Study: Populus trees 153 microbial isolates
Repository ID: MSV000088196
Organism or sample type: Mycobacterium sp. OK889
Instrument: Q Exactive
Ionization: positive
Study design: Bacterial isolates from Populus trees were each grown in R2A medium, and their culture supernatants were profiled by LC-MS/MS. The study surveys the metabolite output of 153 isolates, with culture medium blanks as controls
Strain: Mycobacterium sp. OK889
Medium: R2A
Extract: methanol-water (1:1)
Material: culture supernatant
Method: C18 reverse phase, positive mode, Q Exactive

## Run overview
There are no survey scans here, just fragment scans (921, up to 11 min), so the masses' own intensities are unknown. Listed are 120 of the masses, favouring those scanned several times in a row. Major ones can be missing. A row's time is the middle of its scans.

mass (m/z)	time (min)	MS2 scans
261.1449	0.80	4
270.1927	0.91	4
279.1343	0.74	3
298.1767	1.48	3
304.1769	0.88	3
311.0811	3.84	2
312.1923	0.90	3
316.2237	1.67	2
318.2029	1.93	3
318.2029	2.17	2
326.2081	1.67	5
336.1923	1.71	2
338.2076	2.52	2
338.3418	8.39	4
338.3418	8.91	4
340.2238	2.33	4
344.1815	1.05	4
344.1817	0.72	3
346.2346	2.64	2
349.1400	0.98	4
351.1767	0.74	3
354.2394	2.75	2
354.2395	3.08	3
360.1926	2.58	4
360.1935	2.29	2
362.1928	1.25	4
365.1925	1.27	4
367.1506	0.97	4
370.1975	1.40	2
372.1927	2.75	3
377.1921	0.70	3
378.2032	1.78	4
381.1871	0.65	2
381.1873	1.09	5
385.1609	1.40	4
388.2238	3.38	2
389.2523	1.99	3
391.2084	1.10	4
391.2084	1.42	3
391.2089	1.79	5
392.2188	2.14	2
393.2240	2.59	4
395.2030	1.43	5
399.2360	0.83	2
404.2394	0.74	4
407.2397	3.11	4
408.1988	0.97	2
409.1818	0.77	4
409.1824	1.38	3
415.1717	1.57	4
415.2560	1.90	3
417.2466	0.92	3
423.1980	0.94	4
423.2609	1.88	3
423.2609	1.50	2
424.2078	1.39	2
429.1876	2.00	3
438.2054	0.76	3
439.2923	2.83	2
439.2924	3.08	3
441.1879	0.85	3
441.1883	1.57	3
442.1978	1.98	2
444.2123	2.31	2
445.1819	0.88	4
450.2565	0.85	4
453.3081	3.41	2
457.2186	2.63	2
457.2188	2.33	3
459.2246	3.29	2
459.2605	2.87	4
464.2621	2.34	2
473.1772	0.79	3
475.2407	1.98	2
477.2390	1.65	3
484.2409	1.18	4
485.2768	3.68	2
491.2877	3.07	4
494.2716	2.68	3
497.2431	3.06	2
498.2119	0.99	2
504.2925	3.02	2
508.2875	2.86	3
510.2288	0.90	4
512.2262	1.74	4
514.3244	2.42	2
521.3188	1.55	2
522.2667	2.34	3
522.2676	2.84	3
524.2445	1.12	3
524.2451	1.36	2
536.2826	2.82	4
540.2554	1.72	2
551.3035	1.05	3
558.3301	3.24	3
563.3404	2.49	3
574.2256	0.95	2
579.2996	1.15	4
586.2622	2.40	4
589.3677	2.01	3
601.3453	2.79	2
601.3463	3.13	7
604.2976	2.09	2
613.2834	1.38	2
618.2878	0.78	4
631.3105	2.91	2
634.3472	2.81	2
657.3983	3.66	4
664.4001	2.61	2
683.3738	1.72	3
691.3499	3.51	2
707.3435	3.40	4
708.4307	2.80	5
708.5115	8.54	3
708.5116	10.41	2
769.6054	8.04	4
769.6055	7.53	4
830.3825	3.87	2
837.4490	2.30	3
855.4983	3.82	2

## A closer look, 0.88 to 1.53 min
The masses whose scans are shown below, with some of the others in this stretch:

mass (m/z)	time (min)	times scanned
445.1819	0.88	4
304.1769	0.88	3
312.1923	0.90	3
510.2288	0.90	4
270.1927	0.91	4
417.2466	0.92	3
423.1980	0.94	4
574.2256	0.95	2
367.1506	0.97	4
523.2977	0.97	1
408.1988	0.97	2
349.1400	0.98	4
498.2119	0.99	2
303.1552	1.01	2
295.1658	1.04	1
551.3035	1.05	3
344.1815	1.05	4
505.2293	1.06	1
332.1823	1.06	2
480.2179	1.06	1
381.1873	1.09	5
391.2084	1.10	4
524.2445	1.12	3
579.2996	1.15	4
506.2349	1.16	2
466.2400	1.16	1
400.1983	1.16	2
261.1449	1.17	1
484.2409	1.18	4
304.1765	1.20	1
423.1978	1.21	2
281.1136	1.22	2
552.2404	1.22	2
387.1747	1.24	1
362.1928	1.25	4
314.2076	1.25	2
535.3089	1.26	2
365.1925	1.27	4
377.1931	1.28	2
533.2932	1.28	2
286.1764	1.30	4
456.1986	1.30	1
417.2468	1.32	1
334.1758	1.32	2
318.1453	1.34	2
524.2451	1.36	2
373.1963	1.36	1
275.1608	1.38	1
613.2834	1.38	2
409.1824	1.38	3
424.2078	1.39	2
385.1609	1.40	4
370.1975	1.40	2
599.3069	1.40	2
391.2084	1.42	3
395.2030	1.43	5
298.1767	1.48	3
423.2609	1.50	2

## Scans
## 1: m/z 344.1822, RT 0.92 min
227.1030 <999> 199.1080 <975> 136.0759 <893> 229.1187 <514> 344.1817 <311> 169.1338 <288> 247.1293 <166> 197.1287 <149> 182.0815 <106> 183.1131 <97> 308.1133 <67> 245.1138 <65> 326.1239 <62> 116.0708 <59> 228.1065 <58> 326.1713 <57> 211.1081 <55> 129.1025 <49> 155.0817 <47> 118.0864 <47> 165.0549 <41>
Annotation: Ion C15H26N3O6+, likely [M+H]+ of C15H25N3O6; structure open. Confidence 0.97.
Peak assignments:
- 116.0708 C5H10NO2+
- 118.0864 C5H12NO2+
- 129.1025 C6H13N2O+
- 155.0817 C7H11N2O2+ loss of C8H15NO4
- 165.0549 C9H9O3+ loss of C6H17N3O3
- 169.1338 C9H17N2O+ loss of C6H9NO5
- 182.0815 C9H12NO3+ loss of C6H14N2O3
- 183.1131 C9H15N2O2+ loss of C6H11NO4
- 197.1287 C10H17N2O2+ loss of C5H9NO4
- 199.1080 C9H15N2O3+ loss of C6H11NO3
- 211.1081 C10H15N2O3+ loss of C5H11NO3
- 227.1030 C10H15N2O4+ loss of C5H11NO2
- 229.1187 C10H17N2O4+ loss of C5H9NO2
- 245.1138 C10H17N2O5+ loss of C5H9NO
- 247.1293 C10H19N2O5+ loss of C5H7NO
- 326.1713 C15H24N3O5+ loss of H2O
- 344.1817 precursor

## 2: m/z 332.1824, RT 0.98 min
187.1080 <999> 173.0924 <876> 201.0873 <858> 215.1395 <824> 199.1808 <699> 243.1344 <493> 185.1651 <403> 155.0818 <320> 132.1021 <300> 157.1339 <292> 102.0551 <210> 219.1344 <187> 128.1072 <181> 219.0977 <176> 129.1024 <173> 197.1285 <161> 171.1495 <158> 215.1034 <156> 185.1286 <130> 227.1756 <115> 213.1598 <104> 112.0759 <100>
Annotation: Ion C14H26N3O6+, likely [M+H]+ of C14H25N3O6; structure open. Confidence 0.96.
Peak assignments:
- 102.0551 C4H8NO2+
- 112.0759 C6H10NO+
- 128.1072 C7H14NO+
- 129.1024 C6H13N2O+
- 132.1021 C6H14NO2+
- 155.0818 C7H11N2O2+ loss of C7H15NO4
- 157.1339 C8H17N2O+ loss of C6H9NO5
- 171.1495 C9H19N2O+ loss of C5H7NO5
- 173.0924 C7H13N2O3+ loss of C7H13NO3
- 185.1286 C9H17N2O2+ loss of C5H9NO4
- 185.1651 C10H21N2O+ loss of C4H5NO5
- 187.1080 C8H15N2O3+ loss of C6H11NO3
- 197.1285 C10H17N2O2+ loss of C4H9NO4
- 199.1808 C11H23N2O+ loss of C3H3NO5
- 201.0873 C8H13N2O4+ loss of C6H13NO2
- 213.1598 C11H21N2O2+ loss of C3H5NO4
- 215.1034 C9H15N2O4+ loss of C5H11NO2
- 215.1395 C10H19N2O3+ loss of C4H7NO3
- 219.0977 C8H15N2O5+ loss of C6H11NO
- 219.1344 C9H19N2O4+ loss of C5H7NO2
- 227.1756 C12H23N2O2+ loss of C2H3NO4
- 243.1344 C11H19N2O4+ loss of C3H7NO2

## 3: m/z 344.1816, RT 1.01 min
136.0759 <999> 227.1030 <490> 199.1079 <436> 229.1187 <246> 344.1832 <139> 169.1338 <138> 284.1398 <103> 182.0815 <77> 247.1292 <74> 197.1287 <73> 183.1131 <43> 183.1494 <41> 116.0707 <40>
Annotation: Ion C15H26N3O6+, likely [M+H]+ of C15H25N3O6; structure open. Confidence 0.99.
Peak assignments:
- 116.0707 C5H10NO2+
- 169.1338 C9H17N2O+ loss of C6H9NO5
- 182.0815 C9H12NO3+ loss of C6H14N2O3
- 183.1131 C9H15N2O2+ loss of C6H11NO4
- 183.1494 C10H19N2O+ loss of C5H7NO5
- 197.1287 C10H17N2O2+ loss of C5H9NO4
- 199.1079 C9H15N2O3+ loss of C6H11NO3
- 227.1030 C10H15N2O4+ loss of C5H11NO2
- 229.1187 C10H17N2O4+ loss of C5H9NO2
- 247.1292 C10H19N2O5+ loss of C5H7NO
- 344.1832 precursor

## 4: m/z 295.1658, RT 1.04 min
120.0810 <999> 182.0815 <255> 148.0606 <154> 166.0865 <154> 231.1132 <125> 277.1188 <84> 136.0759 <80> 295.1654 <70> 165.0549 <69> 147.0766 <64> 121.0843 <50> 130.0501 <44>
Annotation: Ion C15H23N2O4+, likely [M+H]+ of C15H22N2O4; structure open. Confidence 0.96. Likely class: Carboxylic acids and derivatives.
Peak assignments:
- 130.0501 C5H8NO3+ loss of C10H15NO
- 147.0766 C5H11N2O3+ loss of C10H12O
- 148.0606 C5H10NO4+ loss of C10H13N
- 165.0549 C9H9O3+ loss of C6H14N2O
- 166.0865 C9H12NO2+ loss of C6H11NO2
- 182.0815 C9H12NO3+ loss of C6H11NO
- 231.1132 C13H15N2O2+
- 295.1654 precursor

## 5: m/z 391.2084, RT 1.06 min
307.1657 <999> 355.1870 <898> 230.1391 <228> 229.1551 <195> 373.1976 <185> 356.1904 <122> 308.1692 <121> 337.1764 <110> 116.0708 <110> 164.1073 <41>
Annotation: Ion C17H31N2O8+, likely [M+H]+ of C17H30N2O8; structure open. Confidence 0.96.
Possible structures for C17H30N2O8 [M+H]+ (probability):
- CC(C)CC(NCC(=O)C(O)C(O)C(O)CO)C(=O)N1CCCC1C(=O)O (in silico) (0.15)
- none of these (0.85)
Peak assignments:
- 116.0708 C5H10NO2+
- 164.1073 C10H14NO+
- 229.1551 C11H21N2O3+ loss of C6H10O5
- 230.1391 C11H20NO4+ loss of C6H11NO4
- 307.1657 C16H23N2O4+
- 337.1764 C17H25N2O5+ loss of 3 H2O
- 355.1870 C17H27N2O6+ loss of 2 H2O
- 373.1976 C17H29N2O7+ loss of H2O

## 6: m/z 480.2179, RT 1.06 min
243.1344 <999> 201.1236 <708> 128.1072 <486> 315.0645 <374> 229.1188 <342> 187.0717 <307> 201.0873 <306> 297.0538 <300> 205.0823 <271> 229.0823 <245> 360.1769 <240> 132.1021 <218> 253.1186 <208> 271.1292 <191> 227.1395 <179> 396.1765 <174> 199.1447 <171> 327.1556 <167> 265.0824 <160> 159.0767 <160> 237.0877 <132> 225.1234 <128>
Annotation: By mass alone: 159.0767 C6H11N2O3+, 132.1021 C6H14NO2+, 128.1072 C7H14NO+. No formula scored well. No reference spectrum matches.

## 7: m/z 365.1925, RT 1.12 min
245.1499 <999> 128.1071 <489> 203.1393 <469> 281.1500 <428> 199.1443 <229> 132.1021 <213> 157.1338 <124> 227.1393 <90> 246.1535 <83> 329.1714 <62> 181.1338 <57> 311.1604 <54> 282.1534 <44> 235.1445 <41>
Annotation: Ion C15H29N2O8+, likely [M+H]+ of C15H28N2O8; structure open. Confidence 0.90.
Peak assignments:
- 128.1071 C7H14NO+
- 132.1021 C6H14NO2+
- 157.1338 C8H17N2O+
- 181.1338 C10H17N2O+ loss of C5H12O7
- 199.1443 C10H19N2O2+ loss of C5H10O6
- 203.1393 C9H19N2O3+ loss of C6H10O5
- 227.1393 C11H19N2O3+ loss of C4H10O5
- 235.1445 C13H19N2O2+
- 245.1499 C11H21N2O4+ loss of C4H8O4
- 281.1500 C14H21N2O4+
- 311.1604 C15H23N2O5+ loss of 3 H2O
- 329.1714 C15H25N2O6+ loss of 2 H2O

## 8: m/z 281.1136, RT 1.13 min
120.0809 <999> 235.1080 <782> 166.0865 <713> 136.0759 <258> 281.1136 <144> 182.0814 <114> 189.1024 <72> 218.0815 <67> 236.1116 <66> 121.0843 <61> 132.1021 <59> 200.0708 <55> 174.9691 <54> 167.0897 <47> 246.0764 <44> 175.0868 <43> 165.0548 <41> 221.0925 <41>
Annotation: Formula C13H16N2O5, ion [M+H]+. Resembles Asp-Phe (NC(CC(=O)O)C(O)=NC(Cc1ccccc1)C(=O)O) but not peak for peak; possibly an isomer. Compound class: Organic acids and derivatives > Carboxylic acids and derivatives.
Peak assignments:
- 166.0865 C9H12NO2+ loss of C4H5NO3
- 175.0868 C10H11N2O+ loss of C3H6O4
- 189.1024 C11H13N2O+ loss of C2H4O4
- 200.0708 C12H10NO2+
- 218.0815 C12H12NO3+ loss of CH5NO2
- 221.0925 C11H13N2O3+ loss of C2H4O2
- 235.1080 C12H15N2O3+ loss of CH2O2
- 246.0764 C13H12NO4+ loss of H2O + NH3
- 281.1136 precursor

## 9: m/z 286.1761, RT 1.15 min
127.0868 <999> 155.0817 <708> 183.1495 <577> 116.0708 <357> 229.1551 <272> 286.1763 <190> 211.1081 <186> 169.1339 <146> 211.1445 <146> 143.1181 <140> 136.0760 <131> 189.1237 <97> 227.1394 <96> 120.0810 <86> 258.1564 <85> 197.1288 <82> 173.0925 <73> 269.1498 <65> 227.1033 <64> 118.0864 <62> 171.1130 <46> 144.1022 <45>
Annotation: Ion C13H24N3O4+, likely [M+H]+ of C13H23N3O4; structure open. Confidence 0.94.
Possible structures for C13H23N3O4 [M+H]+ (probability):
- Gly-Pro-Ile, CCC(C)C(NC(=O)C1CCCN1C(=O)CN)C(=O)O (0.20)
- Gly-Pro-Leu, CC(C)CC(NC(=O)C1CCCN1C(=O)CN)C(=O)O (0.17)
- none of these (0.63)
Peak assignments:
- 116.0708 C5H10NO2+ loss of C8H14N2O2
- 118.0864 C5H12NO2+ loss of C8H12N2O2
- 127.0868 C6H11N2O+ loss of C7H13NO3
- 143.1181 C7H15N2O+ loss of C6H9NO3
- 144.1022 C7H14NO2+ loss of C6H10N2O2
- 155.0817 C7H11N2O2+ loss of C6H13NO2
- 169.1339 C9H17N2O+ loss of C4H7NO3
- 171.1130 C8H15N2O2+ loss of C5H9NO2
- 173.0925 C7H13N2O3+ loss of C6H11NO
- 183.1495 C10H19N2O+ loss of C3H5NO3
- 189.1237 C8H17N2O3+ loss of C5H7NO
- 197.1288 C10H17N2O2+ loss of C3H7NO2
- 211.1081 C10H15N2O3+ loss of C3H9NO
- 211.1445 C11H19N2O2+ loss of C2H5NO2
- 227.1033 C10H15N2O4+ loss of C3H9N
- 227.1394 C11H19N2O3+ loss of C2H5NO
- 229.1551 C11H21N2O3+ loss of C2H3NO
- 269.1498 C13H21N2O4+ loss of NH3
- 286.1763 precursor

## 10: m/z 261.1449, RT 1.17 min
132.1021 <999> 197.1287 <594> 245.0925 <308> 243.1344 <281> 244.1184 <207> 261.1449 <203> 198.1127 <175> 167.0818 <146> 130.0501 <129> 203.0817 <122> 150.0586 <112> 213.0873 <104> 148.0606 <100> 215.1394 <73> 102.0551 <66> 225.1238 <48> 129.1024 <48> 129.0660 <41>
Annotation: Ion C11H21N2O5+, likely [M+H]+ of C11H20N2O5; structure open. Confidence 0.99. Likely class: Carboxylic acids and derivatives.
Possible structures for C11H20N2O5 [M+H]+ (probability):
- gamma-Glutamylleucine, CC(C)CC(NC(=O)CCC(N)C(=O)O)C(=O)O (0.06)
- gamma-Glu-Ile, CCC(C)C(NC(=O)CCC(N)C(=O)O)C(=O)O (0.05)
- none of these (0.89)
Peak assignments:
- 102.0551 C4H8NO2+ loss of C7H13NO3
- 129.0660 C5H9N2O2+ loss of C6H12O3
- 129.1024 C6H13N2O+ loss of C5H8O4
- 130.0501 C5H8NO3+ loss of C6H13NO2
- 132.1021 C6H14NO2+ loss of C5H7NO3
- 148.0606 C5H10NO4+ loss of C6H11NO
- 167.0818 C8H11N2O2+
- 197.1287 C10H17N2O2+ loss of CH2O2 + H2O
- 198.1127 C10H16NO3+ loss of CH5NO2
- 213.0873 C9H13N2O4+
- 215.1394 C10H19N2O3+ loss of CH2O2
- 225.1238 C11H17N2O3+ loss of 2 H2O
- 243.1344 C11H19N2O4+ loss of H2O
- 244.1184 C11H18NO5+ loss of NH3
- 261.1449 precursor

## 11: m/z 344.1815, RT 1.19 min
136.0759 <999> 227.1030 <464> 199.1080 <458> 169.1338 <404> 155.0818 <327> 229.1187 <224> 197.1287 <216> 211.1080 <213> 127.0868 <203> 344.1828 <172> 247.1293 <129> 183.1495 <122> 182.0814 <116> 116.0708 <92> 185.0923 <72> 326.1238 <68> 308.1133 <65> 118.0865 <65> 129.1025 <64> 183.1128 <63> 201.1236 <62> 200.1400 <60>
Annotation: The ion is C15H26N3O6+. Confidence 0.99.
Peak assignments:
- 116.0708 C5H10NO2+
- 118.0865 C5H12NO2+
- 127.0868 C6H11N2O+
- 129.1025 C6H13N2O+
- 155.0818 C7H11N2O2+ loss of C8H15NO4
- 169.1338 C9H17N2O+ loss of C6H9NO5
- 182.0814 C9H12NO3+ loss of C6H14N2O3
- 183.1128 C9H15N2O2+ loss of C6H11NO4
- 183.1495 C10H19N2O+ loss of C5H7NO5
- 185.0923 C8H13N2O3+ loss of C7H13NO3
- 197.1287 C10H17N2O2+ loss of C5H9NO4
- 199.1080 C9H15N2O3+ loss of C6H11NO3
- 200.1400 C9H18N3O2+ loss of C6H8O4
- 201.1236 C9H17N2O3+ loss of C6H9NO3
- 211.1080 C10H15N2O3+ loss of C5H11NO3
- 227.1030 C10H15N2O4+ loss of C5H11NO2
- 229.1187 C10H17N2O4+ loss of C5H9NO2
- 247.1293 C10H19N2O5+ loss of C5H7NO
- 344.1828 precursor

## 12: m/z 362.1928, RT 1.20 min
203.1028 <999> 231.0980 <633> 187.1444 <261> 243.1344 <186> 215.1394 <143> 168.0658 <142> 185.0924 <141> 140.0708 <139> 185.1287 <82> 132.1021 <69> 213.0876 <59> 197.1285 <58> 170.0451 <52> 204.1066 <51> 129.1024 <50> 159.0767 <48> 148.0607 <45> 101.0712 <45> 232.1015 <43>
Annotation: Ion C15H28N3O7+, likely [M+H]+ of C15H27N3O7; structure open. Confidence 0.99.
Peak assignments:
- 101.0712 C4H9N2O+
- 129.1024 C6H13N2O+
- 132.1021 C6H14NO2+
- 140.0708 C7H10NO2+
- 148.0607 C5H10NO4+
- 159.0767 C6H11N2O3+
- 168.0658 C8H10NO3+ loss of C7H18N2O4
- 170.0451 C7H8NO4+ loss of C8H20N2O3
- 185.0924 C8H13N2O3+ loss of C7H15NO4
- 185.1287 C9H17N2O2+ loss of C6H11NO5
- 187.1444 C9H19N2O2+ loss of C6H9NO5
- 197.1285 C10H17N2O2+ loss of C5H11NO5
- 203.1028 C8H15N2O4+ loss of C7H13NO3
- 213.0876 C9H13N2O4+ loss of C6H15NO3
- 215.1394 C10H19N2O3+ loss of C5H9NO4
- 231.0980 C9H15N2O5+ loss of C6H13NO2
- 243.1344 C11H19N2O4+ loss of C4H9NO3

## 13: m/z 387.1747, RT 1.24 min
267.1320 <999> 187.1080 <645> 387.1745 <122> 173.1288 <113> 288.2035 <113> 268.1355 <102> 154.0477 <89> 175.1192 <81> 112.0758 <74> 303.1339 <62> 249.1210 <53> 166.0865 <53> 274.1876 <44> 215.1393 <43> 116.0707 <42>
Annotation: Elutes with scan 7, and the two masses fit one molecule, C15H28N2O8, as [M+H]+ there and [M+Na]+ here. So this ion is probably C15H28N2NaO8+.
Peak assignments:
- 112.0758 C6H10NO+
- 116.0707 C5H10NO2+
- 154.0477 C5H9NNaO3+
- 166.0865 C9H12NO2+
- 173.1288 C8H17N2O2+
- 187.1080 C8H15N2O3+
- 215.1393 C10H19N2O3+ loss of C5H9NaO5
- 249.1210 C11H18N2NaO3+ loss of C4H10O5
- 267.1320 C11H20N2NaO4+ loss of C4H8O4
- 387.1745 precursor

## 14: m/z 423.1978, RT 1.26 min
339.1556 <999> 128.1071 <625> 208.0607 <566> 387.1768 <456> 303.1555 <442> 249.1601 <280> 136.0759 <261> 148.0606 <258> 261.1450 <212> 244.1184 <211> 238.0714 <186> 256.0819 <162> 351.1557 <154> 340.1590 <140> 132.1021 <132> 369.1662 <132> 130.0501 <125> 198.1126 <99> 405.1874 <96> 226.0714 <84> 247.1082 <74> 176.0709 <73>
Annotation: Ion C17H31N2O10+, likely [M+H]+ of C17H30N2O10; structure open. Confidence 0.98. Likely class: Carboxylic acids and derivatives.
Peak assignments:
- 128.1071 C7H14NO+
- 130.0501 C5H8NO3+
- 132.1021 C6H14NO2+
- 148.0606 C5H10NO4+
- 176.0709 C10H10NO2+
- 198.1126 C10H16NO3+
- 208.0607 C10H10NO4+
- 226.0714 C10H12NO5+
- 244.1184 C11H18NO5+ loss of C6H13NO5
- 249.1601 C14H21N2O2+
- 261.1450 C11H21N2O5+ loss of C6H10O5
- 303.1555 C13H23N2O6+ loss of C4H8O4
- 339.1556 C16H23N2O6+
- 351.1557 C17H23N2O6+
- 369.1662 C17H25N2O7+ loss of 3 H2O
- 387.1768 C17H27N2O8+ loss of 2 H2O
- 405.1874 C17H29N2O9+ loss of H2O

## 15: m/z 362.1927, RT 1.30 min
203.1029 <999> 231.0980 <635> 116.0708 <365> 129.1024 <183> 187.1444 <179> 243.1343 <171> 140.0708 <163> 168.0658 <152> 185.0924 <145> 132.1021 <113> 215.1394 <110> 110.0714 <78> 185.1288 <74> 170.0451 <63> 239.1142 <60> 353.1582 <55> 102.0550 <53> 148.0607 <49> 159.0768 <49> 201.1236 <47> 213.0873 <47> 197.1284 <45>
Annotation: Ion C15H28N3O7+, likely [M+H]+ of C15H27N3O7; structure open. Confidence 0.98.
Peak assignments:
- 102.0550 C4H8NO2+
- 110.0714 C5H8N3+
- 116.0708 C5H10NO2+
- 129.1024 C6H13N2O+
- 132.1021 C6H14NO2+
- 140.0708 C7H10NO2+
- 148.0607 C5H10NO4+
- 159.0768 C6H11N2O3+
- 168.0658 C8H10NO3+ loss of C7H18N2O4
- 170.0451 C7H8NO4+ loss of C8H20N2O3
- 185.0924 C8H13N2O3+ loss of C7H15NO4
- 185.1288 C9H17N2O2+ loss of C6H11NO5
- 187.1444 C9H19N2O2+ loss of C6H9NO5
- 197.1284 C10H17N2O2+ loss of C5H11NO5
- 201.1236 C9H17N2O3+ loss of C6H11NO4
- 203.1029 C8H15N2O4+ loss of C7H13NO3
- 213.0873 C9H13N2O4+ loss of C6H15NO3
- 215.1394 C10H19N2O3+ loss of C5H9NO4
- 231.0980 C9H15N2O5+ loss of C6H13NO2
- 243.1343 C11H19N2O4+ loss of C4H9NO3

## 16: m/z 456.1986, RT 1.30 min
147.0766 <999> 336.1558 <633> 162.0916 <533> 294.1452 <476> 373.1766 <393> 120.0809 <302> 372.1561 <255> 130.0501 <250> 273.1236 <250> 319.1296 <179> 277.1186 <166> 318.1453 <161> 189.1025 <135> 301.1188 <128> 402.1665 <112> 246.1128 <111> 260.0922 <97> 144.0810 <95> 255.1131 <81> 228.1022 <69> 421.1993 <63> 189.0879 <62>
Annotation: Ion C20H30N3O9+, likely [M+H]+ of C20H29N3O9; structure open. Confidence 0.97.
Peak assignments:
- 130.0501 C5H8NO3+
- 144.0810 C10H10N+
- 147.0766 C5H11N2O3+
- 162.0916 C10H12NO+
- 189.0879 C7H13N2O4+
- 189.1025 C11H13N2O+
- 228.1022 C14H14NO2+
- 246.1128 C14H16NO3+
- 260.0922 C14H14NO4+ loss of C6H16N2O5
- 273.1236 C15H17N2O3+ loss of C5H13NO6
- 277.1186 C14H17N2O4+ loss of C6H13NO5
- 294.1452 C14H20N3O4+ loss of C6H10O5
- 318.1453 C16H20N3O4+ loss of C4H10O5
- 319.1296 C16H19N2O5+ loss of C4H11NO4
- 336.1558 C16H22N3O5+ loss of C4H8O4
- 372.1561 C19H22N3O5+
- 402.1665 C20H24N3O6+ loss of 3 H2O

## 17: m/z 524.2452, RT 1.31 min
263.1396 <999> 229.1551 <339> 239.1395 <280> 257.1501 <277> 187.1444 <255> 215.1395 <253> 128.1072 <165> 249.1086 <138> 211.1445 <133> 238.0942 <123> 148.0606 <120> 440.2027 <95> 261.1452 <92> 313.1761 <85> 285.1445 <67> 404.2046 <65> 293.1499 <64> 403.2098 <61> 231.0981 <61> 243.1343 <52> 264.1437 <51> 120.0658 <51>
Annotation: Ion C21H38N3O12+, likely [M+H]+ of C21H37N3O12; structure open. Confidence 0.92.
Peak assignments:
- 128.1072 C7H14NO+
- 148.0606 C5H10NO4+
- 187.1444 C9H19N2O2+
- 211.1445 C11H19N2O2+
- 215.1395 C10H19N2O3+
- 229.1551 C11H21N2O3+
- 231.0981 C9H15N2O5+
- 238.0942 C11H14N2O4+•
- 239.1395 C12H19N2O3+
- 243.1343 C11H19N2O4+
- 249.1086 C9H17N2O6+
- 257.1501 C12H21N2O4+
- 261.1452 C11H21N2O5+
- 263.1396 C14H19N2O3+
- 285.1445 C13H21N2O5+
- 313.1761 C15H25N2O5+
- 440.2027 C20H30N3O8+

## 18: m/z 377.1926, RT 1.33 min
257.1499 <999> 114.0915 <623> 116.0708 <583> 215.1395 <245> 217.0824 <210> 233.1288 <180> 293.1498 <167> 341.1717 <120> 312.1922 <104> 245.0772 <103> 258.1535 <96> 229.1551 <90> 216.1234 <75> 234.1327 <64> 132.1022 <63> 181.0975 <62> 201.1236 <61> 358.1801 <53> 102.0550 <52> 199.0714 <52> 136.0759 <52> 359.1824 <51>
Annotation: Ion C16H29N2O8+, likely [M+H]+ of C16H28N2O8; structure open. This scan alone may not settle the call. Confidence 0.86.
Peak assignments:
- 102.0550 C4H8NO2+
- 114.0915 C6H12NO+
- 116.0708 C5H10NO2+
- 132.1022 C6H14NO2+
- 181.0975 C9H13N2O2+ loss of C7H16O6
- 199.0714 C8H11N2O4+ loss of C8H18O4
- 201.1236 C9H17N2O3+ loss of C7H12O5
- 215.1395 C10H19N2O3+ loss of C6H10O5
- 216.1234 C10H18NO4+ loss of C6H11NO4
- 217.0824 C8H13N2O5+ loss of C8H16O3
- 229.1551 C11H21N2O3+ loss of C5H8O5
- 233.1288 C13H17N2O2+
- 245.0772 C9H13N2O6+ loss of C7H16O2
- 257.1499 C12H21N2O4+ loss of C4H8O4
- 293.1498 C15H21N2O4+
- 341.1717 C16H25N2O6+ loss of 2 H2O
- 359.1824 C16H27N2O7+ loss of H2O

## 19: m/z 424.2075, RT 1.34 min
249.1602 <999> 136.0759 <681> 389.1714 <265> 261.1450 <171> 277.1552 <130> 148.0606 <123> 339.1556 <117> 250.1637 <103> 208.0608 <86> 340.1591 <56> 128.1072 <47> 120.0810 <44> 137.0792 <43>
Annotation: Ion C20H30N3O7+, likely [M+H]+ of C20H29N3O7; structure open. Confidence 0.97. Likely class: Polypeptides.
Possible structures for C20H29N3O7 [M+H]+ (probability):
- Tyr-Leu-Glu, CC(C)CC(NC(=O)C(N)Cc1ccc(O)cc1)C(=O)NC(CCC(=O)O)C(=O)O (0.10)
- Leu-Tyr-Glu, CC(C)CC(N)C(=O)NC(Cc1ccc(O)cc1)C(=O)NC(CCC(=O)O)C(=O)O (0.04)
- none of these (0.86)
Peak assignments:
- 128.1072 C7H14NO+
- 148.0606 C5H10NO4+
- 208.0608 C10H10NO4+
- 249.1602 C14H21N2O2+ loss of C6H9NO5
- 261.1450 C11H21N2O5+ loss of C9H9NO2
- 277.1552 C15H21N2O3+ loss of C5H9NO4
- 339.1556 C16H23N2O6+ loss of C4H7NO
- 389.1714 C20H25N2O6+ loss of H2O + NH3

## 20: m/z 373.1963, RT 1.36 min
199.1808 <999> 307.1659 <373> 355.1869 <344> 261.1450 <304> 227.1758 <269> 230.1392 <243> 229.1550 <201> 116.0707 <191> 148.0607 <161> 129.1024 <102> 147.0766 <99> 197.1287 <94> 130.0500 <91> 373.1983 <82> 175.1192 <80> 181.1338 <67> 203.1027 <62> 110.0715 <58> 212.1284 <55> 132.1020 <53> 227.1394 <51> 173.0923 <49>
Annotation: Ion C17H29N2O7+, likely [M+H]+ of C17H28N2O7; structure open. Confidence 0.79.
Peak assignments:
- 116.0707 C5H10NO2+
- 129.1024 C6H13N2O+
- 130.0500 C5H8NO3+
- 132.1020 C6H14NO2+
- 147.0766 C5H11N2O3+
- 148.0607 C5H10NO4+
- 173.0923 C7H13N2O3+
- 181.1338 C10H17N2O+ loss of C7H12O6
- 197.1287 C10H17N2O2+ loss of C7H12O5
- 199.1808 C11H23N2O+ loss of C6H6O6
- 203.1027 C8H15N2O4+ loss of C9H14O3
- 212.1284 C11H18NO3+ loss of C6H11NO4
- 227.1394 C11H19N2O3+ loss of C6H10O4
- 227.1758 C12H23N2O2+ loss of C5H6O5
- 229.1550 C11H21N2O3+ loss of C6H8O4
- 230.1392 C11H20NO4+ loss of C6H9NO3
- 261.1450 C11H21N2O5+ loss of C6H8O2
- 307.1659 C16H23N2O4+
- 355.1869 C17H27N2O6+ loss of H2O
- 373.1983 precursor

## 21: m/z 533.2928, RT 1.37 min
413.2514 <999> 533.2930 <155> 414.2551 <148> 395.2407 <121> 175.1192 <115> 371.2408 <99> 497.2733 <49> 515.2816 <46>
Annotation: No formula scored well. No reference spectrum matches.

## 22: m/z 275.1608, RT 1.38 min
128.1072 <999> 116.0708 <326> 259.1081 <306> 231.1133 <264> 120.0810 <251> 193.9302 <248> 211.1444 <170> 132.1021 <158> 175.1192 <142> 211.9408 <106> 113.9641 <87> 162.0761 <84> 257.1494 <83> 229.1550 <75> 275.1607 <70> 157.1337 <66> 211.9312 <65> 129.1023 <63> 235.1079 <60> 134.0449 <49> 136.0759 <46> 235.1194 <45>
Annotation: Ion C12H23N2O5+, likely [M+H]+ of C12H22N2O5; structure open. Confidence 0.95.
Peak assignments:
- 116.0708 C5H10NO2+ loss of C7H13NO3
- 128.1072 C7H14NO+ loss of C5H9NO4
- 129.1023 C6H13N2O+ loss of C6H10O4
- 132.1021 C6H14NO2+ loss of C6H9NO3
- 134.0449 C4H8NO4+ loss of C8H15NO
- 157.1337 C8H17N2O+ loss of C4H6O4
- 162.0761 C6H12NO4+ loss of C6H11NO
- 211.1444 C11H19N2O2+ loss of CH2O2 + H2O
- 229.1550 C11H21N2O3+ loss of CH2O2
- 257.1494 C12H21N2O4+ loss of H2O
- 275.1607 precursor

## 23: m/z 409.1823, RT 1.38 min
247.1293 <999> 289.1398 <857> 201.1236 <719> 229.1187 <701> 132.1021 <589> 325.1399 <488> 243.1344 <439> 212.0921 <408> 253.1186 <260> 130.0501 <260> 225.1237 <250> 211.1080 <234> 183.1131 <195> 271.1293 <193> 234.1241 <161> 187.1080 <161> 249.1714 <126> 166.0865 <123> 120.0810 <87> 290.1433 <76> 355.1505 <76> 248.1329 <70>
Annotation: Ion C16H29N2O10+, likely [M+H]+ of C16H28N2O10; structure open. Confidence 0.79.
Peak assignments:
- 130.0501 C5H8NO3+
- 132.1021 C6H14NO2+
- 166.0865 C9H12NO2+
- 183.1131 C9H15N2O2+
- 187.1080 C8H15N2O3+
- 201.1236 C9H17N2O3+
- 211.1080 C10H15N2O3+ loss of C6H14O7
- 212.0921 C10H14NO4+ loss of C6H15NO6
- 225.1237 C11H17N2O3+ loss of C5H12O7
- 229.1187 C10H17N2O4+ loss of C6H12O6
- 243.1344 C11H19N2O4+ loss of C5H10O6
- 247.1293 C10H19N2O5+ loss of C6H10O5
- 271.1293 C12H19N2O5+ loss of C4H10O5
- 289.1398 C12H21N2O6+ loss of C4H8O4
- 325.1399 C15H21N2O6+
- 355.1505 C16H23N2O7+ loss of 3 H2O

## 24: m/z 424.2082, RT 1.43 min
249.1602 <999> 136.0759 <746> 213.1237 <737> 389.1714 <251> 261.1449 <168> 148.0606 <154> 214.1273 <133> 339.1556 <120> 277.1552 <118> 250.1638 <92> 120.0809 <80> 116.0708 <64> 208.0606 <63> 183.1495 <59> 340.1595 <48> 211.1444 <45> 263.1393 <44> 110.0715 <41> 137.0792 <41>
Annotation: Tentatively Tyr-Leu-Glu, CC(C)CC(NC(=O)C(N)Cc1ccc(O)cc1)C(=O)NC(CCC(=O)O)C(=O)O or a related isomer (C20H29N3O7, [M+H]+). Confidence 0.52. Likely class: Polypeptides.
Possible structures for C20H29N3O7 [M+H]+ (probability):
- Tyr-Leu-Glu, CC(C)CC(NC(=O)C(N)Cc1ccc(O)cc1)C(=O)NC(CCC(=O)O)C(=O)O (0.09)
- Leu-Tyr-Glu, CC(C)CC(N)C(=O)NC(Cc1ccc(O)cc1)C(=O)NC(CCC(=O)O)C(=O)O (0.06)
- Tyr-Ile-Glu, CCC(C)C(NC(=O)C(N)Cc1ccc(O)cc1)C(=O)NC(CCC(=O)O)C(=O)O (0.03)
- none of these (0.82)
Peak assignments:
- 110.0715 C5H8N3+
- 116.0708 C5H10NO2+
- 148.0606 C5H10NO4+
- 183.1495 C10H19N2O+
- 208.0606 C10H10NO4+
- 211.1444 C11H19N2O2+
- 213.1237 C10H17N2O3+
- 249.1602 C14H21N2O2+ loss of C6H9NO5
- 261.1449 C11H21N2O5+ loss of C9H9NO2
- 263.1393 C14H19N2O3+ loss of C6H11NO4
- 277.1552 C15H21N2O3+ loss of C5H9NO4
- 339.1556 C16H23N2O6+ loss of C4H7NO
- 389.1714 C20H25N2O6+ loss of H2O + NH3

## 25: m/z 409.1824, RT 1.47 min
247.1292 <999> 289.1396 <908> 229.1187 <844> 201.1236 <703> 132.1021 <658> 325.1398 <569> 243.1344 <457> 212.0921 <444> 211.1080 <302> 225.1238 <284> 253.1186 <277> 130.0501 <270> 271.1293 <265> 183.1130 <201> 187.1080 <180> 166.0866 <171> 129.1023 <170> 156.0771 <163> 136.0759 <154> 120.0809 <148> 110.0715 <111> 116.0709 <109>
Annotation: Ion C16H29N2O10+, likely [M+H]+ of C16H28N2O10; structure open. Confidence 0.79.
Peak assignments:
- 116.0709 C5H10NO2+
- 129.1023 C6H13N2O+
- 130.0501 C5H8NO3+
- 132.1021 C6H14NO2+
- 166.0866 C9H12NO2+
- 183.1130 C9H15N2O2+
- 187.1080 C8H15N2O3+
- 201.1236 C9H17N2O3+
- 211.1080 C10H15N2O3+ loss of C6H14O7
- 212.0921 C10H14NO4+ loss of C6H15NO6
- 225.1238 C11H17N2O3+ loss of C5H12O7
- 229.1187 C10H17N2O4+ loss of C6H12O6
- 243.1344 C11H19N2O4+ loss of C5H10O6
- 247.1292 C10H19N2O5+ loss of C6H10O5
- 271.1293 C12H19N2O5+ loss of C4H10O5
- 289.1396 C12H21N2O6+ loss of C4H8O4
- 325.1398 C15H21N2O6+

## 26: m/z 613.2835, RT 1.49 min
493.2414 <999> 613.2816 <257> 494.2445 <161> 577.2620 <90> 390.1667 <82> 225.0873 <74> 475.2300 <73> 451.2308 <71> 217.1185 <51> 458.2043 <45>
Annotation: Ion formula probably C26H41N6O11+. Confidence 0.71.
Peak assignments:
- 217.1185 C9H17N2O4+
- 225.0873 C10H13N2O4+
- 390.1667 C19H24N3O6+
- 451.2308 C20H31N6O6+ loss of C6H10O5
- 458.2043 C21H32NO10+ loss of C5H9N5O
- 577.2620 C26H37N6O9+ loss of 2 H2O
- 613.2816 precursor

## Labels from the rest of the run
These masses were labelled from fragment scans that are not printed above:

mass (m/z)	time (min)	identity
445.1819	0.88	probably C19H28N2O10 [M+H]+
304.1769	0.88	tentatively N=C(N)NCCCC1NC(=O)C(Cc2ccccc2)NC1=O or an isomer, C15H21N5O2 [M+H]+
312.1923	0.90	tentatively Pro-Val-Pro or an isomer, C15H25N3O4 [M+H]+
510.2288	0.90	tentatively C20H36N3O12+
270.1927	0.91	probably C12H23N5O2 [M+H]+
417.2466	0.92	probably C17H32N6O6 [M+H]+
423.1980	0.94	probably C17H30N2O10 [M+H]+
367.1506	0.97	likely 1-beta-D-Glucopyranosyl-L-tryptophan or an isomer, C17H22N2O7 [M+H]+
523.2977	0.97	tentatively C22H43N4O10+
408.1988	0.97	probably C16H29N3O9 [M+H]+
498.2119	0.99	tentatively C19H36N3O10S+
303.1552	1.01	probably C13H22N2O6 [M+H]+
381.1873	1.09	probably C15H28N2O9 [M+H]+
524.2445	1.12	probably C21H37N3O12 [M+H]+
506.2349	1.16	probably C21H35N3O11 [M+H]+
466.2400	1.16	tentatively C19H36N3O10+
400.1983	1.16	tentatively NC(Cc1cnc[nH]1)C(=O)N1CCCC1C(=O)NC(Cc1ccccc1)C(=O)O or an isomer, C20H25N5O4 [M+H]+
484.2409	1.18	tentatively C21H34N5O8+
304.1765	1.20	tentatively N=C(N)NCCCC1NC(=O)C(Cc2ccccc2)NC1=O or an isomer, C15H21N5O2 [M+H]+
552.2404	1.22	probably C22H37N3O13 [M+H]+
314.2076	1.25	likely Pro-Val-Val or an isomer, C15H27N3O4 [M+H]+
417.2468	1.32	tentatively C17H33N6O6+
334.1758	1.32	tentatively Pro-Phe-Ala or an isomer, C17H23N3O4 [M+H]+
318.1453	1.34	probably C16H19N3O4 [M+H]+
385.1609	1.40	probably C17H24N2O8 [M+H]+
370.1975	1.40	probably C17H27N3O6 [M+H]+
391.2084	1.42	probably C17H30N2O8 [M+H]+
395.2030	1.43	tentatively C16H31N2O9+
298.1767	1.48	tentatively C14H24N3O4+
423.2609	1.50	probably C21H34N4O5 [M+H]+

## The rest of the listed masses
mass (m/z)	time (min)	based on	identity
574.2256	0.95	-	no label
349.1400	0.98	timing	probably [M+H-H2O]+ of the molecule that gives 367.1506 (likely 1-beta-D-Glucopyranosyl-L-tryptophan or an isomer)
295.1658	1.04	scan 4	probably C15H22N2O4 [M+H]+
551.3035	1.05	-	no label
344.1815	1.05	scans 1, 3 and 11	probably C15H25N3O6 [M+H]+
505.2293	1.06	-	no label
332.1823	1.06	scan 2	probably C14H25N3O6 [M+H]+
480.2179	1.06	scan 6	no label
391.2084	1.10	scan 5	probably C17H30N2O8 [M+H]+
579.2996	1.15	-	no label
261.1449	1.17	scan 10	probably C11H20N2O5 [M+H]+
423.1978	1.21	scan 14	probably C17H30N2O10 [M+H]+
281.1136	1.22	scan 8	tentatively Asp-Phe or an isomer, C13H16N2O5 [M+H]+
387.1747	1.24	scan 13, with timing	probably [M+Na]+ of the molecule that gives 365.1925 (C15H28N2O8)
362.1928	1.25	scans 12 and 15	probably C15H27N3O7 [M+H]+
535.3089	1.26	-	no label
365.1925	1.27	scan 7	probably C15H28N2O8 [M+H]+
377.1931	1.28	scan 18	probably C16H28N2O8 [M+H]+
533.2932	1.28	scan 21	no label
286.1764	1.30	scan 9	probably C13H23N3O4 [M+H]+
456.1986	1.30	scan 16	probably C20H29N3O9 [M+H]+
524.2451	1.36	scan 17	probably C21H37N3O12 [M+H]+
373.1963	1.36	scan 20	probably C17H28N2O7 [M+H]+
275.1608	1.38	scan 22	probably C12H22N2O5 [M+H]+
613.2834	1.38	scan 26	tentatively C26H41N6O11+
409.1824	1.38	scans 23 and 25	probably C16H28N2O10 [M+H]+
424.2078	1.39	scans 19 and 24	tentatively Tyr-Leu-Glu or an isomer, C20H29N3O7 [M+H]+
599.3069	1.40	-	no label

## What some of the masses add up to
- At 0.97 min, 2 masses probably come from one molecule, likely 1-beta-D-Glucopyranosyl-L-tryptophan or an isomer (C17H22N2O7): 367.1506 [M+H]+ and 349.1400 [M+H-H2O]+.
- At 1.27 min, 2 masses probably come from one molecule, C15H28N2O8: 365.1925 [M+H]+ and 387.1747 [M+Na]+.